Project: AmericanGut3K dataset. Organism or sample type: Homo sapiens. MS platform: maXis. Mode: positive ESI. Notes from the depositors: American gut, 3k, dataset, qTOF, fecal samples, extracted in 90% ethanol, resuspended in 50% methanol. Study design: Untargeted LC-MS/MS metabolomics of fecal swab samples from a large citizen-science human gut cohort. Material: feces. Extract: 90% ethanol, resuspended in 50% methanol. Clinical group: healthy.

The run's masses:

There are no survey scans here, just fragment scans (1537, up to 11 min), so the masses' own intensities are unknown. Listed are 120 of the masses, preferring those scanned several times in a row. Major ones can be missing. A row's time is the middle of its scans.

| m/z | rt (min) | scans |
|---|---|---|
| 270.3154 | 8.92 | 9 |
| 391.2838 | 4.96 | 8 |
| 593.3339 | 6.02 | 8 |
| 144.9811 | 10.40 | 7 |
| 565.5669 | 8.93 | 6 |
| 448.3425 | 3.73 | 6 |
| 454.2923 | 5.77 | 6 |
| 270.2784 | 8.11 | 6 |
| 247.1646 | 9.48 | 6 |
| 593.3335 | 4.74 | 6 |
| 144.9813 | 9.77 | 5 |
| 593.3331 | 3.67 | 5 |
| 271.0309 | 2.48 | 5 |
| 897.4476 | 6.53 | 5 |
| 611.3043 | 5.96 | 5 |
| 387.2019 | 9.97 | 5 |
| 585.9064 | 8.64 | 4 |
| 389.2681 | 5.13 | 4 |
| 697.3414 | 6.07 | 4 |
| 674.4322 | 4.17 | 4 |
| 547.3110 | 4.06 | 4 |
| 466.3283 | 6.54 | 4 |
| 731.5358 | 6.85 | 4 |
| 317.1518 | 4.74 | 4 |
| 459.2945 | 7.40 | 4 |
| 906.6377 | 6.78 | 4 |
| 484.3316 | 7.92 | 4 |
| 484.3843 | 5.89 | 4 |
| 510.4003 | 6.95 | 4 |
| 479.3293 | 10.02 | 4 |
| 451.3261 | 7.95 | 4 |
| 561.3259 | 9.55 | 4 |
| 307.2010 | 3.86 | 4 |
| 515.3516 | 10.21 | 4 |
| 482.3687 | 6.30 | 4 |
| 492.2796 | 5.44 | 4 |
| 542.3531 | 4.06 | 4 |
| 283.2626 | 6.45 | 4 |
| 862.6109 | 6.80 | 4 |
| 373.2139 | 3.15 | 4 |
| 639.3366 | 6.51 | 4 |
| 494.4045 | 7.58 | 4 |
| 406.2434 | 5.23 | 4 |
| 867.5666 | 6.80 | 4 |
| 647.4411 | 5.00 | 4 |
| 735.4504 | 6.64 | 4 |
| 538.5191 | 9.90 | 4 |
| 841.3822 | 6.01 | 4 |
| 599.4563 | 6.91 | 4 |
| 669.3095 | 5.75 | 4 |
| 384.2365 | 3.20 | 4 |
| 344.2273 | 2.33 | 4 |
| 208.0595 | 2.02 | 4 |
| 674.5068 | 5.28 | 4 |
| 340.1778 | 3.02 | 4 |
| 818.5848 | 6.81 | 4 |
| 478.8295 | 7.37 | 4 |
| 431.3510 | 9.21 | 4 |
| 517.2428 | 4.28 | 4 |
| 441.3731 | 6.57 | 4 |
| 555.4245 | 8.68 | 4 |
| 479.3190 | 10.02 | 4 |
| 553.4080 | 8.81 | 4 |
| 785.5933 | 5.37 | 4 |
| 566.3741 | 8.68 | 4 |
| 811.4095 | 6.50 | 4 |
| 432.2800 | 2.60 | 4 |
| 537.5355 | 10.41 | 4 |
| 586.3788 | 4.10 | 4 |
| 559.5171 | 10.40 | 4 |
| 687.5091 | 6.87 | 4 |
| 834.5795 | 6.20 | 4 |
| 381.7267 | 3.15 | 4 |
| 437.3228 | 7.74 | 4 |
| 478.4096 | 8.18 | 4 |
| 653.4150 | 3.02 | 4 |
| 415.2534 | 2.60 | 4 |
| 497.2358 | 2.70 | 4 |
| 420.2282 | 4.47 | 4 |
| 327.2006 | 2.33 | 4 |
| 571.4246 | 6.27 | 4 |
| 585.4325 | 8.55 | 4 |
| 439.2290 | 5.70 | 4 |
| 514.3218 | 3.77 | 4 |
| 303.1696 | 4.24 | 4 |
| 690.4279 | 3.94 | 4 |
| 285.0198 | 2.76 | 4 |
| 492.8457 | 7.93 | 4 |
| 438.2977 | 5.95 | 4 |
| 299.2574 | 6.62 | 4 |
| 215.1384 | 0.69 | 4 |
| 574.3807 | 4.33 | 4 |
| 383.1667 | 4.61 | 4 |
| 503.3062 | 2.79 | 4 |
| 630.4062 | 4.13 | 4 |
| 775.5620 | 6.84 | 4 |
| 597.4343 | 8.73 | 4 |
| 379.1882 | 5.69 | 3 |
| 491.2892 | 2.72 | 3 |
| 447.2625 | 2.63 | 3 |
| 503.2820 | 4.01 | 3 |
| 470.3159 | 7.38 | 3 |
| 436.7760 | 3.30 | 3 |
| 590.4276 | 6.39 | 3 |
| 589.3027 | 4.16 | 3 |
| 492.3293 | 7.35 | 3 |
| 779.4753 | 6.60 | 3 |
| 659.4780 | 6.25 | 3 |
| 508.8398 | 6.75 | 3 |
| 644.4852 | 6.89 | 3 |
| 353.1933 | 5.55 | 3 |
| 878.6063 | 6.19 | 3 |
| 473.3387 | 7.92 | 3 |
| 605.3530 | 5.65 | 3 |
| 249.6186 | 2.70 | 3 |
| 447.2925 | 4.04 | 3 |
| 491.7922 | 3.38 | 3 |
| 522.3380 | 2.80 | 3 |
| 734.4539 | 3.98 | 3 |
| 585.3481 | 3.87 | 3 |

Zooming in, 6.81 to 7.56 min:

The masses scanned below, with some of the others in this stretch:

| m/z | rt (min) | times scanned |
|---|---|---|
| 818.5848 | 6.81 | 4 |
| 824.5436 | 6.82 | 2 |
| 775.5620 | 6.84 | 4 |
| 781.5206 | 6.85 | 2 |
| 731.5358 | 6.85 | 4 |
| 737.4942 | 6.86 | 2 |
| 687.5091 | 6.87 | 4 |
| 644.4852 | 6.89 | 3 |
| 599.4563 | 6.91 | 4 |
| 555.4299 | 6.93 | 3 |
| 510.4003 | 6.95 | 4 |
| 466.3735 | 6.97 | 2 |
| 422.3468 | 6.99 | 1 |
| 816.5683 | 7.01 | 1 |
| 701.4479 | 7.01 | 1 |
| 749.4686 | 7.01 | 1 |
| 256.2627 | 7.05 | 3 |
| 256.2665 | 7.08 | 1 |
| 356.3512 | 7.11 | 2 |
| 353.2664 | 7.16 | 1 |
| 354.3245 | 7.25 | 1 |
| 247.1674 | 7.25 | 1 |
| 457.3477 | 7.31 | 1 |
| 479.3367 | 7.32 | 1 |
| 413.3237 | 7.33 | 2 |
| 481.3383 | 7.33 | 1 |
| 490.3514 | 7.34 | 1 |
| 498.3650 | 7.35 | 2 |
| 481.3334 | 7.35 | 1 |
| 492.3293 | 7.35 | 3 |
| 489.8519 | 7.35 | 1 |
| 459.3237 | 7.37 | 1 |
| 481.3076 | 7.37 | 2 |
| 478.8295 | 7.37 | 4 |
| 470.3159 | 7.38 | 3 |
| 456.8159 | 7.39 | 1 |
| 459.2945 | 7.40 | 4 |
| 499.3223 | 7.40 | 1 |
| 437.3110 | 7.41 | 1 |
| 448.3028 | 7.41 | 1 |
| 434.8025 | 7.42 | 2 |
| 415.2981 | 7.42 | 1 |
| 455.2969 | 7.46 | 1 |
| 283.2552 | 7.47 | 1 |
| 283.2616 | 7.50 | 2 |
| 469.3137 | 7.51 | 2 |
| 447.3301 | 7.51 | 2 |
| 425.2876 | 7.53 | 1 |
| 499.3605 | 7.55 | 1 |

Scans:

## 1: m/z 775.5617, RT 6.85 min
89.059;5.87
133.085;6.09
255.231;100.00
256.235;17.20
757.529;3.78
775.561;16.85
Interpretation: Best ion formula, uncertain: C39H81O14+. What was isolated is the M+2 isotope of that ion. Confidence 0.67.

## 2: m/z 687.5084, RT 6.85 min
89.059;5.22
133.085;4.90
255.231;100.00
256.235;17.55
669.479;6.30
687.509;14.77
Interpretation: Best ion formula, uncertain: C35H73O12+. What was isolated is the M+2 isotope of that ion. Confidence 0.71.

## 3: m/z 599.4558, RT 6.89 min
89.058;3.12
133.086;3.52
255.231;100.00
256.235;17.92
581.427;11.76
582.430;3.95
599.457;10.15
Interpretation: Best ion formula, uncertain: C31H65O10+. What was isolated is the M+2 isotope of that ion. Confidence 0.71.

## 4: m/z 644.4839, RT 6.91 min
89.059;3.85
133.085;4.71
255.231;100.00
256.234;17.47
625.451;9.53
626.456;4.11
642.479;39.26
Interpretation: Best ion formula, uncertain: C34H71KNO7+. Another ion of the same compound would help confirm this. Confidence 0.53.
Annotated peaks: 255.231 C16H31O2+

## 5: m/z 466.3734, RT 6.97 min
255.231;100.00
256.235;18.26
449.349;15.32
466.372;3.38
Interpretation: Tentatively CCCCCCCCCCCCCC(=O)OCCOCCOCCOCCOCCO or a related isomer (C24H48O7, [M+NH4]+). Confidence 0.67.
Annotated peaks: 466.372 C24H52NO7+ precursor; 449.349 C24H49O7+; 255.231 C16H31O2+

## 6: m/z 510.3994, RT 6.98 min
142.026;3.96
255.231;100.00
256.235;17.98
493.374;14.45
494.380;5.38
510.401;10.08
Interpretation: Tentatively CCCCCCCCCCCCCC(=O)OCCOCCOCCOCCOCCOCCO or a related isomer (C26H52O8, [M+NH4]+). Confidence 0.60. Class: Fatty Acyls.
Annotated peaks: 510.401 C26H56NO8+ precursor; 493.374 C26H53O8+; 255.231 C16H31O2+

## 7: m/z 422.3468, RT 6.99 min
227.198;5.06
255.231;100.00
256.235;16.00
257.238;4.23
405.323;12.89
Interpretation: Ion formula C22H48NO6+; adduct and structure open. Some main peaks are unassigned, so the spectrum may be mixed.

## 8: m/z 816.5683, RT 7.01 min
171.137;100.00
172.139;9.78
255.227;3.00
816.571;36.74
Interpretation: Tentatively CCCCCCCC(=O)OCCOCCOCCOCCOCCOCCOCCOCCOCCOCCOCCOCCOC(=O)CCCCCCC or a related isomer (C40H78O15, [M+NH4]+). This scan alone may not settle the call. Confidence 0.52.
Possible structures for C40H78O15 [M+NH4]+ (probability): CCCCCCCC(=O)OCCOCCOCCOCCOCCOCCOCCOCCOCCOCCOCCOCCOC(=O)CCCCCCC: 39%; CCCCCCCCCC(=O)OCCOCCOCCOCCOCCOCCOCCOCCOCCOCCOCCOCCOC(=O)CCCCC: 10%; CCCCC(CC)C(=O)OCCOCCOCCOCCOCCOCCOCCOCCOCCOCCOCCOCCOC(=O)C(CC)CCCC: 10%; CCCCCCCC(=O)OCCOCCOCCOCCOCCOCCOCCOCCOCCOCCOCCOCCOC(=O)C(CC)CCCC: 8%; none of these: 33%
Annotated peaks: 816.571 C40H82NO15+ precursor; 171.137 C10H19O2+

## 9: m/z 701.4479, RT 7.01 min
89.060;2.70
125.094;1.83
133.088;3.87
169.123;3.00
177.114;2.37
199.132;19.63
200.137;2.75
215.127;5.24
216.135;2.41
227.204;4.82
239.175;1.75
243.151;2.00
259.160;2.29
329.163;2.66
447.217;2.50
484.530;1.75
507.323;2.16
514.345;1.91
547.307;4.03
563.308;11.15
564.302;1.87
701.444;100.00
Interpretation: By mass alone: 169.123 C10H17O2+, 89.060 C4H9O2+. No formula scored well. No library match.

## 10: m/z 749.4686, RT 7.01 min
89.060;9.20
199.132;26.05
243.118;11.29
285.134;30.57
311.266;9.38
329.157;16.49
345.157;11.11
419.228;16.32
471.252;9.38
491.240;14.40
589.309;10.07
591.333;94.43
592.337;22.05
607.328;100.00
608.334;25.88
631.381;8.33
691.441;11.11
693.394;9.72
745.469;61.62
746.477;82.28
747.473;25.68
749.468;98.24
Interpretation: Best ion formula, uncertain: C36H70NaO14+. Another ion of the same compound would help confirm this. Confidence 0.71.
Annotated peaks: 749.468 C36H70NaO14+ precursor; 607.328 C27H52NaO13+; 591.333 C27H52NaO12+; 419.228 C20H35O9+; 285.134 C14H21O6+; 199.132 C11H19O3+; 89.060 C4H9O2+

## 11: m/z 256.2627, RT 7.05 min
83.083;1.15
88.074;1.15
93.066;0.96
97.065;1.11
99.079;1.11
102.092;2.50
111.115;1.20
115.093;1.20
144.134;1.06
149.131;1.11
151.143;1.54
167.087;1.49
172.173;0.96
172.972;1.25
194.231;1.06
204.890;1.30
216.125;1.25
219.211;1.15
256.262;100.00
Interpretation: Best ion formula, uncertain: C16H34NO+.

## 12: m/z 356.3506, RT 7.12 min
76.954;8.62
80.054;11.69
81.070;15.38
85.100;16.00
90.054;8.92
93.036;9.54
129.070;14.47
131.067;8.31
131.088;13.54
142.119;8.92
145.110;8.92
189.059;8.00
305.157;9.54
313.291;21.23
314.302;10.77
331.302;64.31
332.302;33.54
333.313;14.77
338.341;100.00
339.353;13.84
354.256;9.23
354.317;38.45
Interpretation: Best ion formula, uncertain: C22H46NO2+. Some main peaks are unassigned, so the spectrum may be mixed.

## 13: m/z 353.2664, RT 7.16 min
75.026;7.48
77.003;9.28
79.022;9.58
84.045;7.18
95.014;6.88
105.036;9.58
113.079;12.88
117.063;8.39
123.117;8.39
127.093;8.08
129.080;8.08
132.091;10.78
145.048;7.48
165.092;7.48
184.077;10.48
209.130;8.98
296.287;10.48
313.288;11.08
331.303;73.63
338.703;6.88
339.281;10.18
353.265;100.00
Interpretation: Ion formula C19H38NaO4+; adduct and structure open. Another ion of the same compound would help confirm this. Some main peaks are unassigned, so the spectrum may be mixed.

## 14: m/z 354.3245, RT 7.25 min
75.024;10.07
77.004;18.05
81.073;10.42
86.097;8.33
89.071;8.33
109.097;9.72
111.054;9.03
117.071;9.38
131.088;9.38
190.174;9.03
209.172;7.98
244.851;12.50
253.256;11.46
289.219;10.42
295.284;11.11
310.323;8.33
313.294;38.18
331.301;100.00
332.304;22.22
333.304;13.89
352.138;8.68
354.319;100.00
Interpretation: By mass alone: 89.071 C3H9N2O+, 86.097 C5H12N+. No formula scored well. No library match.

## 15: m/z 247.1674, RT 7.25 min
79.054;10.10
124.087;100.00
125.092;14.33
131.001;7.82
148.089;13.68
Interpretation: Best ion formula, uncertain: C12H19N6+. This scan alone may not settle the call. Confidence 0.80.
Annotated peaks: 124.087 C6H10N3+; 79.054 C6H7+

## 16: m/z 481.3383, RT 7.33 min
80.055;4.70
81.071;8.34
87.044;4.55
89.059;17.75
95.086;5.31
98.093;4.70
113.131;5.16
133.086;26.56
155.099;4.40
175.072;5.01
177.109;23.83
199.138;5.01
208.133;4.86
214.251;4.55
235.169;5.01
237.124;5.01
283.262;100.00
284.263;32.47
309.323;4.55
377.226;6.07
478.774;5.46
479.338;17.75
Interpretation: By mass alone: 95.086 C7H11+, 89.059 C4H9O2+. Often a marker: 89.059 (polyethylene glycol unit); isomers are possible. No formula scored well. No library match.

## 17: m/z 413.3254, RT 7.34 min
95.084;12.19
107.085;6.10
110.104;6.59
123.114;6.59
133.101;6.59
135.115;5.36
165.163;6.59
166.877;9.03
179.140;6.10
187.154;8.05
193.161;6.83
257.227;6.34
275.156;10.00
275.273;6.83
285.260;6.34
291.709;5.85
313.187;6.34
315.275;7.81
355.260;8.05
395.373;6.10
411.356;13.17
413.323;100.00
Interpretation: Best ion formula, uncertain: C24H45O5+. This scan alone may not settle the call.

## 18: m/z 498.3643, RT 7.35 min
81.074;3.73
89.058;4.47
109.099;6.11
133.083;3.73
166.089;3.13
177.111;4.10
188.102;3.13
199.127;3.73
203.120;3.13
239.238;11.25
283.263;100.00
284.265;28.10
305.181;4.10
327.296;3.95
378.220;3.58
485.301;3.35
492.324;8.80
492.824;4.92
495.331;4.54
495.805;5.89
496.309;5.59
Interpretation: Best ion formula, uncertain: C24H52NO9+. This spectrum alone may not be enough to confirm it. Some main peaks are unassigned, so the spectrum may be mixed.

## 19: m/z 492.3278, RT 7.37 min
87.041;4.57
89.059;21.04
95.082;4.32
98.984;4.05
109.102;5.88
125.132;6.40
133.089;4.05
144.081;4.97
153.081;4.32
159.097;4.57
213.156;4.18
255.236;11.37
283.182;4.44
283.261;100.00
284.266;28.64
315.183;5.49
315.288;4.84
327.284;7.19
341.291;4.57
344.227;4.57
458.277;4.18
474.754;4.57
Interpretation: By mass alone: 125.132 C9H17+, 89.059 C4H9O2+. Often a marker: 89.059 (polyethylene glycol unit); isomers are possible. No formula scored well. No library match.

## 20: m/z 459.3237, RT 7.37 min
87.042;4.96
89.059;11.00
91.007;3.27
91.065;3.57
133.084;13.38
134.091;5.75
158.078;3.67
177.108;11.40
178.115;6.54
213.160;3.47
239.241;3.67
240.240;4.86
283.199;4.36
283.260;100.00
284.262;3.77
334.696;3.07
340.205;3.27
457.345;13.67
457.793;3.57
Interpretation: Best ion formula, uncertain: C27H43N2O4+. This scan alone may not settle the call.

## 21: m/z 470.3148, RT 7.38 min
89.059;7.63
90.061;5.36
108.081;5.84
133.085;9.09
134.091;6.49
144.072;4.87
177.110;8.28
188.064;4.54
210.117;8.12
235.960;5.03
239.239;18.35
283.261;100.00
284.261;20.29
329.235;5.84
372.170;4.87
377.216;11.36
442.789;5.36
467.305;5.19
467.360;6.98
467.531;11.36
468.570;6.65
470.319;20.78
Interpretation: By mass alone: 108.081 C7H10N+, 89.059 C4H9O2+. No formula scored well. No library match.

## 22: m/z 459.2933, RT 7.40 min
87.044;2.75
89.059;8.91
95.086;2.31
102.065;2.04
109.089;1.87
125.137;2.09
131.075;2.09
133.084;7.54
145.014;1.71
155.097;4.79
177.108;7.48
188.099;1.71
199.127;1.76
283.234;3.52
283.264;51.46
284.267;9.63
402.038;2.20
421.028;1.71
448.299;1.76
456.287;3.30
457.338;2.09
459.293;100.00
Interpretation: Best ion formula, uncertain: C24H43O8+. This scan alone may not settle the call. Confidence 0.78.
Annotated peaks: 459.293 C24H43O8+ precursor; 283.264 C18H35O2+; 95.086 C7H11+; 89.059 C4H9O2+; 87.044 C4H7O2+

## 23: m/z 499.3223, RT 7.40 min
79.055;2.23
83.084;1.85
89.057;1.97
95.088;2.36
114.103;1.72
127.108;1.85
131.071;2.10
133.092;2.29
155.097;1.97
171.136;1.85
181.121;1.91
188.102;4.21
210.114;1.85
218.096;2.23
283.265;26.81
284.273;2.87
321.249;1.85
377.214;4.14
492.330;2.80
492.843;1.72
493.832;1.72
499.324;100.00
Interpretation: Best ion formula, uncertain: C29H48NaO3S+. Another ion of the same compound would help confirm this.

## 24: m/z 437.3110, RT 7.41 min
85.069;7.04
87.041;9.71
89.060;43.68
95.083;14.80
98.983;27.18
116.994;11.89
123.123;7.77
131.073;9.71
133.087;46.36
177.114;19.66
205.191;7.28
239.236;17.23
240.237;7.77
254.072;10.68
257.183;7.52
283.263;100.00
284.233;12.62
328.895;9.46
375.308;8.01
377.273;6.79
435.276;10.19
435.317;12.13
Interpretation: Best ion formula, uncertain: C22H45O8+. Confidence 0.62.
Possible structures for C22H44O8 [M+H]+ (probability): CCCCCCCCCC(=O)OCCOCCOCCOCCOCCOCCO: 4%; CCCCCCCCOCCOCCOCCOCCOCCOCCC(=O)OC: 3%; CCCCCCCCOCCOCCOCCOCCOCCOCCOC(C)=O: 3%; none of these: 90%
Annotated peaks: 375.308 C21H43O5+; 283.263 C18H35O2+; 239.236 C16H31O+; 89.060 C4H9O2+

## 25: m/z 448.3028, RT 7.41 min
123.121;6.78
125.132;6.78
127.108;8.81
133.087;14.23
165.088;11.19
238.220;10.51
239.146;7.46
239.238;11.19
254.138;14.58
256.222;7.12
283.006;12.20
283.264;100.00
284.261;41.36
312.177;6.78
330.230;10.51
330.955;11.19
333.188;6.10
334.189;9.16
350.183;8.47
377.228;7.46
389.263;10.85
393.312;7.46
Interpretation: Best ion formula, uncertain: C26H42NO5+. This scan alone may not settle the call.

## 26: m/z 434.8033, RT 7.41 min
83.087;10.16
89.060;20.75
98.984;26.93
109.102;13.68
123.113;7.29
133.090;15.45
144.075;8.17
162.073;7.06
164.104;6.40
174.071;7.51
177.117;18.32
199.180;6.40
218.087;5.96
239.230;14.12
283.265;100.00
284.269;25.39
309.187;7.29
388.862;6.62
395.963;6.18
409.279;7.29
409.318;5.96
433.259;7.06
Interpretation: By mass alone: 144.075 C5H10N3O2+, 109.102 C8H13+, 89.060 C4H9O2+. Often a marker: 89.060 (polyethylene glycol unit); isomers are possible. No formula scored well. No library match.

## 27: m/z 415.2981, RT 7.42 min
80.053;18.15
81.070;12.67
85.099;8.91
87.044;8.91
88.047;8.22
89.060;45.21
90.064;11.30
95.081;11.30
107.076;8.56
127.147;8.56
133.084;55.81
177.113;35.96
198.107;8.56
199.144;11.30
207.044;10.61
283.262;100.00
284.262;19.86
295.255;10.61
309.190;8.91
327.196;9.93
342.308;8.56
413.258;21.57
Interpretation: By mass alone: 127.147 C9H19+, 89.060 C4H9O2+, 87.044 C4H7O2+, 81.070 C6H9+. Often a marker: 89.060 (polyethylene glycol unit); isomers are possible. No formula scored well. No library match.

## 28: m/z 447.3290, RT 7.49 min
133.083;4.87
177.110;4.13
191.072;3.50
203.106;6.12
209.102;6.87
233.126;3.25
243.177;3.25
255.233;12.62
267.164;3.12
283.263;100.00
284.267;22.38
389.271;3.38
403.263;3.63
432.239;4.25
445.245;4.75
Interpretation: Best ion formula, uncertain: C24H47O7+. This scan alone may not settle the call. Confidence 0.74.
Possible structures for C24H46O7 [M+H]+ (probability): 2-[2-[2-(2-hexadecanoyloxyethoxy)ethoxy]ethoxy]acetic acid, CCCCCCCCCCCCCCCC(=O)OCCOCCOCCOCC(=O)O: 13%; CCCCCCC(O)CCCCCCCCCCC(=O)OC(CO)C1OCC(O)C1O: 3%; CCCCCCCCCCCCCCCC(=O)OCCOCC(O)C1OCC(O)C1O: 3%; none of these: 81%
Annotated peaks: 283.263 C18H35O2+; 209.102 C8H17O6+; 203.106 C13H15O2+

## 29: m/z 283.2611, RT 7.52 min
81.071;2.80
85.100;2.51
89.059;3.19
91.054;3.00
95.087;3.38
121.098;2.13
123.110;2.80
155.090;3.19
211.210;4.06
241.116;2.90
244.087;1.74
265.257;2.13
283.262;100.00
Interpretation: Ion formula C18H35O2+; adduct and structure open. This scan alone may not settle the call.

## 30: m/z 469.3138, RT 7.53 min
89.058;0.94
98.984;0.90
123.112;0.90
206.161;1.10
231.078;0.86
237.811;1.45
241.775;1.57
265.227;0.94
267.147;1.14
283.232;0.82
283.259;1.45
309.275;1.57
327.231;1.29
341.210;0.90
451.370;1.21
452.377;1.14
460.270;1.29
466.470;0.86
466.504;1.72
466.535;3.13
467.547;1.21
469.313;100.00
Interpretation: Best ion formula, uncertain: C26H45O7+. This scan alone may not settle the call.

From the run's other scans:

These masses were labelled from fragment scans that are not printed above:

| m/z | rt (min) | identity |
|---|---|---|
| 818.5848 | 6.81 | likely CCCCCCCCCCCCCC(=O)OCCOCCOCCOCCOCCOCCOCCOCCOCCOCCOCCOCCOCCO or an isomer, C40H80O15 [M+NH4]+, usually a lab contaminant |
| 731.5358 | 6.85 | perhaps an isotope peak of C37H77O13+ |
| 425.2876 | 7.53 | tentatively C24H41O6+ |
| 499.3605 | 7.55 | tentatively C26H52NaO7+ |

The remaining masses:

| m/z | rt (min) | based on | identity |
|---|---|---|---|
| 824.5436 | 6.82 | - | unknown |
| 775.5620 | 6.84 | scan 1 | perhaps an isotope peak of C39H81O14+ |
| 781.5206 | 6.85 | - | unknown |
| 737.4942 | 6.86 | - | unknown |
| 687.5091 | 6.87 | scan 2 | perhaps an isotope peak of C35H73O12+ |
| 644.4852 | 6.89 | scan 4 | tentatively C34H71KNO7+ |
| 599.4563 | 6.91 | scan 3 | perhaps an isotope peak of C31H65O10+ |
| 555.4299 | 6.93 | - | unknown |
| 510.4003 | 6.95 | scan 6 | tentatively CCCCCCCCCCCCCC(=O)OCCOCCOCCOCCOCCOCCO or an isomer, C26H52O8 [M+NH4]+, usually a lab contaminant |
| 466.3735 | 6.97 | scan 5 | tentatively CCCCCCCCCCCCCC(=O)OCCOCCOCCOCCOCCO or an isomer, C24H48O7 [M+NH4]+, usually a lab contaminant |
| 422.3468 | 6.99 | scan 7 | probably C22H48NO6+ (the spectrum may be mixed) |
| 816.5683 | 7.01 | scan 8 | tentatively CCCCCCCC(=O)OCCOCCOCCOCCOCCOCCOCCOCCOCCOCCOCCOCCOC(=O)CCCCCCC or an isomer, C40H78O15 [M+NH4]+, usually a lab contaminant |
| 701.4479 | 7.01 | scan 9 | unknown |
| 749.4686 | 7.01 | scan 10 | tentatively C36H70NaO14+ |
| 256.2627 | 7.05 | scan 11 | tentatively C16H34NO+ |
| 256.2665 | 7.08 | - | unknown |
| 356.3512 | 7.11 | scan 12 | tentatively C22H46NO2+ (the spectrum may be mixed) |
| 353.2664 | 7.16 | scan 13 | probably C19H38NaO4+ (the spectrum may be mixed) |
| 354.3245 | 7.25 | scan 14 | unknown |
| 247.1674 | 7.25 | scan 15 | tentatively C12H19N6+ |
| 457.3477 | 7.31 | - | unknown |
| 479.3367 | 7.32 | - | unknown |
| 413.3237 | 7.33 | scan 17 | tentatively C24H45O5+ |
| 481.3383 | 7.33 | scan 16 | unknown |
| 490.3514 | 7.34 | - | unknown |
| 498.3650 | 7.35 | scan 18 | tentatively C24H52NO9+ (the spectrum may be mixed) |
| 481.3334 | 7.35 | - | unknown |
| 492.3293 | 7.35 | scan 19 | unknown |
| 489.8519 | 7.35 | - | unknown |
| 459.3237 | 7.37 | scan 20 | tentatively C27H43N2O4+ |
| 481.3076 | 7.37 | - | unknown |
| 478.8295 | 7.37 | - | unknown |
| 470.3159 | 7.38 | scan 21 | unknown |
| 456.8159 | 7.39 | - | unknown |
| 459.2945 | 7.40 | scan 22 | tentatively C24H43O8+ |
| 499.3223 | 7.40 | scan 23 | tentatively C29H48NaO3S+ |
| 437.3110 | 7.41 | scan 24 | tentatively C22H45O8+ |
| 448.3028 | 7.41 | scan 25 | tentatively C26H42NO5+ |
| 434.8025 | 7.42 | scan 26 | unknown |
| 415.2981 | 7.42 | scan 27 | unknown |
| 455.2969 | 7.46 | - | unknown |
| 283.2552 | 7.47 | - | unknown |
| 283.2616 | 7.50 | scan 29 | probably C18H35O2+ |
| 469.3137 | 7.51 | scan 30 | tentatively C26H45O7+ |
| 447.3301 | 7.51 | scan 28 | tentatively C24H47O7+ |